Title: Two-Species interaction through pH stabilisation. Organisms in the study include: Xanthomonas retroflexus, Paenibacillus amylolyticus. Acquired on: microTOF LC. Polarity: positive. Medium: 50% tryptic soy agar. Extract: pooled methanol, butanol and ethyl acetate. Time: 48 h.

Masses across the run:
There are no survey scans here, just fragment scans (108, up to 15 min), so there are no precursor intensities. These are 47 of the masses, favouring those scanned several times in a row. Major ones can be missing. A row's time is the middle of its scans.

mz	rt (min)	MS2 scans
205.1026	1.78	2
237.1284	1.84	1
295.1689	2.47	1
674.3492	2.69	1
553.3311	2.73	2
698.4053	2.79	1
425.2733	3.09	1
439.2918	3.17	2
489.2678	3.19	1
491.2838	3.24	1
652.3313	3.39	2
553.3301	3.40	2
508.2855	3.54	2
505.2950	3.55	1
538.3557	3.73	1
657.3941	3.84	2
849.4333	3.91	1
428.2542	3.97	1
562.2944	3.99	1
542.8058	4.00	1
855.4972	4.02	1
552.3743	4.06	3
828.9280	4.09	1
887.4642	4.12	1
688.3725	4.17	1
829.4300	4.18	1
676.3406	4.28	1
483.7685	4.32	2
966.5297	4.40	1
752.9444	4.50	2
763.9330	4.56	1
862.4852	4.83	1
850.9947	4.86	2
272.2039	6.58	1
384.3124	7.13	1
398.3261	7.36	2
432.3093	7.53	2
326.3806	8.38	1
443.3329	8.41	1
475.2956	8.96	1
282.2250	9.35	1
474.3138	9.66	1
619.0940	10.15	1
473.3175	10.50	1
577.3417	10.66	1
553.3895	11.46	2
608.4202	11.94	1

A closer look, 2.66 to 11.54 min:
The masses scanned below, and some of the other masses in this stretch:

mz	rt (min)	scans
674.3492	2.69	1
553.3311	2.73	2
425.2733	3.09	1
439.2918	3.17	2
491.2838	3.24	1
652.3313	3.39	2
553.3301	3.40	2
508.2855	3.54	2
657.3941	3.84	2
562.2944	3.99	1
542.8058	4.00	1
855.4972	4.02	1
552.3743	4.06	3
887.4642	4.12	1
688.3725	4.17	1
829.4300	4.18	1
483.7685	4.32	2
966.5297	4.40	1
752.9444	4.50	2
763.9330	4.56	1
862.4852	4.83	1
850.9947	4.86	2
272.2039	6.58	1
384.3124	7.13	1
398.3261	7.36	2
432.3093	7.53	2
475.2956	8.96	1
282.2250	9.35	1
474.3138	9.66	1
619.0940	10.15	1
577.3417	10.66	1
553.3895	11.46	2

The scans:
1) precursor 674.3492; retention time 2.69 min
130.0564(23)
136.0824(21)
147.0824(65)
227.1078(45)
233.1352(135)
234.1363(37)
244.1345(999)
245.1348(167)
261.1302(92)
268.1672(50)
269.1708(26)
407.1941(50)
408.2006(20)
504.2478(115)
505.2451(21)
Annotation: Likely formula C32H47N7O9 ([M+H]+, ion C32H48N7O9+). A better scan would help confirm this. Confidence 0.79.
Structure candidates for C32H47N7O9 [M+H]+, most likely first:
CC(N)C(=O)NC(C(=O)N1CCCC1C(=O)NC(Cc1ccc(O)cc1)C(=O)N1CCCC1C(=O)NC(CCC(N)=O)C(=O)O)C(C)C 33%
something else 67%
Assigned peaks:
268.1672 C13H22N3O3+
147.0824 C10H11O+

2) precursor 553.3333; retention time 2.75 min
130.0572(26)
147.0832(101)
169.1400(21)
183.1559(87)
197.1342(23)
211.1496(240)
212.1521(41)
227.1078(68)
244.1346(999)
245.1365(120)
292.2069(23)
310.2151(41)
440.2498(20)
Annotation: [M+H]+ of C26H44N6O7; a weak lead is CC(C)CC(N)C(=O)N1CCCC1C(=O)NC(C(=O)N1CCCC1C(=O)NC(CCC(N)=O)C(=O)O)C(C)C or something close to it. Confidence 0.52.
Assigned peaks:
244.1346 C15H18NO2+
211.1496 C16H19+

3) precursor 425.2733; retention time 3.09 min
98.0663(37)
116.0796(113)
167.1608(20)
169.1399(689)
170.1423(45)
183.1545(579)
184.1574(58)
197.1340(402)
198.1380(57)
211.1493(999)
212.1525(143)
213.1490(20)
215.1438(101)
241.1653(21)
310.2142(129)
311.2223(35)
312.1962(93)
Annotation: Ion formula probably C21H37N4O5+. A better scan would help confirm this. Confidence 0.72.
Structure candidates for C21H36N4O5 [M+H]+, most likely first:
CC(C)CC(N)C(=O)N1CCCC1C(=O)NC(C(=O)N1CCCC1C(=O)O)C(C)C (in silico) 9%
CCC(C)C(N)C(=O)N1CCCC1C(=O)NC(C(=O)N1CCCC1C(=O)O)C(C)C (in silico) 3%
something else 88%
Assigned peaks:
310.2142 C16H28N3O3+
215.1438 C15H19O+
211.1493 C16H19+
197.1340 C15H17+

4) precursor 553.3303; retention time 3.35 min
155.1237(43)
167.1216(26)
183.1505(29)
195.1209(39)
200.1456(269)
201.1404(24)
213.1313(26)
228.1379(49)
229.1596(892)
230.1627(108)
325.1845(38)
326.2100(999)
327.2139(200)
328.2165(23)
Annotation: [M+H]+ of C26H44N6O7; a weak lead is CCC(C)C(NC(=O)C(N)CC(N)=O)C(=O)N1CCCC1C(=O)N1CCCC1C(=O)NC(CC(C)C)C(=O)O or something close to it. Confidence 0.51. Class: Polypeptides.
Structure candidates for C26H44N6O7 [M+H]+, most likely first:
CCC(C)C(NC(=O)C(N)CC(N)=O)C(=O)N1CCCC1C(=O)N1CCCC1C(=O)NC(CC(C)C)C(=O)O 8%
CC(C)CC(NC(=O)C1CCCN1C(=O)C1CCCN1C(=O)C(NC(=O)C(N)CCC(N)=O)C(C)C)C(=O)O (in silico) 7%
CCC(C)C(NC(=O)C1CCCN1C(=O)C1CCCN1C(=O)C(NC(=O)C(N)CC(N)=O)C(C)CC)C(=O)O (in silico) 4%
something else 81%
Assigned peaks:
229.1596 C16H21O+
200.1456 C14H18N+

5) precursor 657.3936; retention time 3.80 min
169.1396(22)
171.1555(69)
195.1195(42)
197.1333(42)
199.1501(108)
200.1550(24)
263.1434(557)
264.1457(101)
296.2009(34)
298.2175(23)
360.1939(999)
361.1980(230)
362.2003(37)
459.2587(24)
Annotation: [M+H]+ of C34H52N6O7; a weak lead is CC(C)C(N)C(=O)NC(C(=O)NC(C(=O)N1CCCC1C(=O)N1CCCC1C(=O)NC(Cc1ccccc1)C(=O)O)C(C)C)C(C)C or something close to it. A better scan would help confirm this. Confidence 0.67.
Assigned peaks:
199.1501 C15H19+
197.1333 C15H17+

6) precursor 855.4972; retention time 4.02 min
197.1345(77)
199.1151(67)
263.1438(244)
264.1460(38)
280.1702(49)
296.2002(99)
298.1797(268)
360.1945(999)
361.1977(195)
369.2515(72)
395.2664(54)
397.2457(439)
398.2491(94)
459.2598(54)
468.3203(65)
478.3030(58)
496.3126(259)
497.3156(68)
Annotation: [M+H]+ of C43H66N8O10; a weak lead is CC(C)C(NC(=O)C(NC(=O)C1CCCN1C(=O)C(N)C(C)O)C(C)C)C(=O)NC(C(=O)N1CCCC1C(=O)N1CCCC1C(=O)NC(Cc1ccccc1)C(=O)O)C(C)C or something close to it. Confidence 0.59. Class: Polypeptides.
Assigned peaks:
263.1438 C19H19O+

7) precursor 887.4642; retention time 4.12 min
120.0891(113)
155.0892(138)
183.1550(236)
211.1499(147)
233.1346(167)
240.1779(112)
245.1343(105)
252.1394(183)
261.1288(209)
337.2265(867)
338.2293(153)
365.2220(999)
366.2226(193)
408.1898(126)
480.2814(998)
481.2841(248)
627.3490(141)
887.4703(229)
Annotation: Likely formula C46H62N8O10 ([M+H]+, ion C46H63N8O10+). A better scan would help confirm this. Confidence 0.71.
Structure candidates for C46H62N8O10 [M+H]+, most likely first:
CCC(C)C(NC(=O)C1CCCN1C(=O)CNC(=O)C1CCCN1C(=O)C(Cc1ccccc1)NC(=O)C1CCCN1C(=O)C(N)Cc1ccc(O)cc1)C(=O)N1CCCC1C(=O)O 26%
something else 74%
Assigned peaks:
887.4703 precursor
252.1394 C17H18NO+
211.1499 C16H19+

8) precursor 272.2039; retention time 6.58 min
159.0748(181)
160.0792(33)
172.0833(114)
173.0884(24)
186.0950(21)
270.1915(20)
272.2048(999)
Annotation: Ion formula probably C18H26NO+. A better scan would help confirm this.

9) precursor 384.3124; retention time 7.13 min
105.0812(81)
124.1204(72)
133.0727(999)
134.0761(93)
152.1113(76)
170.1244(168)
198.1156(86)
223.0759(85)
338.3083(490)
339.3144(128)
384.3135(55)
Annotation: Ion formula probably C22H42NO4+. A better scan would help confirm this. Confidence 0.66.
Assigned peaks:
384.3135 precursor
338.3083 C21H40NO2+ (CH2O2 lost)
198.1156 C10H16NO3+

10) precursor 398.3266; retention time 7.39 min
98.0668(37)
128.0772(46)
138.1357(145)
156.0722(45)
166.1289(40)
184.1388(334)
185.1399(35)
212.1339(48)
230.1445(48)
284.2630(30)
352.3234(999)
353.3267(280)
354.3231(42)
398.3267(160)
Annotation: Ion formula probably C23H44NO4+. Confidence 0.75.
Assigned peaks:
398.3267 precursor
352.3234 C22H42NO2+ (CH2O2 lost)

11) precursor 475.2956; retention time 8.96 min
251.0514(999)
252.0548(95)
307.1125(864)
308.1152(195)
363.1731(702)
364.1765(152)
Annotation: Likely formula C28H43O4P ([M+H]+, ion C28H44O4P+). A better scan would help confirm this. Confidence 0.85.
Structure candidates for C28H43O4P [M+H]+, most likely first:
bis(2,4-ditert-butylphenyl) hydrogen phosphate, CC(C)(C)c1ccc(OP(=O)(O)Oc2ccc(C(C)(C)C)cc2C(C)(C)C)c(C(C)(C)C)c1 47%
something else 53%
Assigned peaks:
363.1731 C20H28O4P+
307.1125 C16H20O4P+

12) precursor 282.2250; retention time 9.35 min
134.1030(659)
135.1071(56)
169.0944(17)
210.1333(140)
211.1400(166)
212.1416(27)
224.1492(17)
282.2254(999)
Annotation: Ion formula probably C20H28N+. A better scan would help confirm this.

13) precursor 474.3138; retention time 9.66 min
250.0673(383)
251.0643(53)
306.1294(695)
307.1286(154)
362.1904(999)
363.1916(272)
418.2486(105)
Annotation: Ion formula probably C28H45NO3P+. Confidence 0.72. Class: Benzene and substituted derivatives.
Structure candidates for C28H44NO3P [M+H]+, most likely first:
CC(C)(C)c1ccc(OP(N)(=O)Oc2ccc(C(C)(C)C)cc2C(C)(C)C)c(C(C)(C)C)c1 (in silico) 18%
something else 82%
Assigned peaks:
418.2486 C24H37NO3P+ (C4H8 lost)
362.1904 C20H29NO3P+
306.1294 C16H21NO3P+

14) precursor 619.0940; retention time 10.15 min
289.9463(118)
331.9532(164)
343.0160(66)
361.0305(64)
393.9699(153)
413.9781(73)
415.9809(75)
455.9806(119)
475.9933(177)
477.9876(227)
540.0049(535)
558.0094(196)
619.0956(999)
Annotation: Reads as inorganic or metal-containing ion. Confidence 0.80.

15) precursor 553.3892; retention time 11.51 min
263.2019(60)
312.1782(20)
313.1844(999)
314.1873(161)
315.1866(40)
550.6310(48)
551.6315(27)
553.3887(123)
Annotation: Likely formula C30H58O5S ([M+Na]+, ion C30H58NaO5S+). Confidence 0.70.
Structure candidates for C30H58O5S [M+Na]+, most likely first:
Didodecyl 3,3'-sulphinylbispropionate, CCCCCCCCCCCCOC(=O)CC[S+]([O-])CCC(=O)OCCCCCCCCCCCC 37%
something else 63%

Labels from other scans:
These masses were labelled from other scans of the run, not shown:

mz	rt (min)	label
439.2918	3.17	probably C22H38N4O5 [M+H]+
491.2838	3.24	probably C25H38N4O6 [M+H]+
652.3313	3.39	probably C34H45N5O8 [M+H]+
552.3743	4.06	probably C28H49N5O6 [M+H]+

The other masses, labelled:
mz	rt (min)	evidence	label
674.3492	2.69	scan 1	probably C32H47N7O9 [M+H]+
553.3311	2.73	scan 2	tentatively CC(C)CC(N)C(=O)N1CCCC1C(=O)NC(C(=O)N1CCCC1C(=O)NC(CCC(N)=O)C(=O)O)C(C)C or an isomer, C26H44N6O7 [M+H]+
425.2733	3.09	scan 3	tentatively C21H37N4O5+
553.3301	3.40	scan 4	tentatively CCC(C)C(NC(=O)C(N)CC(N)=O)C(=O)N1CCCC1C(=O)N1CCCC1C(=O)NC(CC(C)C)C(=O)O or an isomer, C26H44N6O7 [M+H]+
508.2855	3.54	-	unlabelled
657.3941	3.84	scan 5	tentatively CC(C)C(N)C(=O)NC(C(=O)NC(C(=O)N1CCCC1C(=O)N1CCCC1C(=O)NC(Cc1ccccc1)C(=O)O)C(C)C)C(C)C or an isomer, C34H52N6O7 [M+H]+
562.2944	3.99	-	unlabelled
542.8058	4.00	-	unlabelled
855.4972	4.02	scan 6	tentatively CC(C)C(NC(=O)C(NC(=O)C1CCCN1C(=O)C(N)C(C)O)C(C)C)C(=O)NC(C(=O)N1CCCC1C(=O)N1CCCC1C(=O)NC(Cc1ccccc1)C(=O)O)C(C)C or an isomer, C43H66N8O10 [M+H]+
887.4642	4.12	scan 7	probably C46H62N8O10 [M+H]+
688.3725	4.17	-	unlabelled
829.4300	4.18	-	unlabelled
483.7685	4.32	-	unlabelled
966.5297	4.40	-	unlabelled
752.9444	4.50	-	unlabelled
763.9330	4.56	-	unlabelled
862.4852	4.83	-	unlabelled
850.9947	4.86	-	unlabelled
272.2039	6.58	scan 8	tentatively C18H26NO+
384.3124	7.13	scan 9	tentatively C22H42NO4+
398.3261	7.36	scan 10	tentatively C23H44NO4+
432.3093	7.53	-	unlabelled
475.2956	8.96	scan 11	probably C28H43O4P [M+H]+
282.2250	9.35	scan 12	tentatively C20H28N+
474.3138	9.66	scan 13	tentatively C28H45NO3P+
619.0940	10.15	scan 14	probably an inorganic or metal-containing ion
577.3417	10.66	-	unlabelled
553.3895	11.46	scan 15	probably C30H58O5S [M+Na]+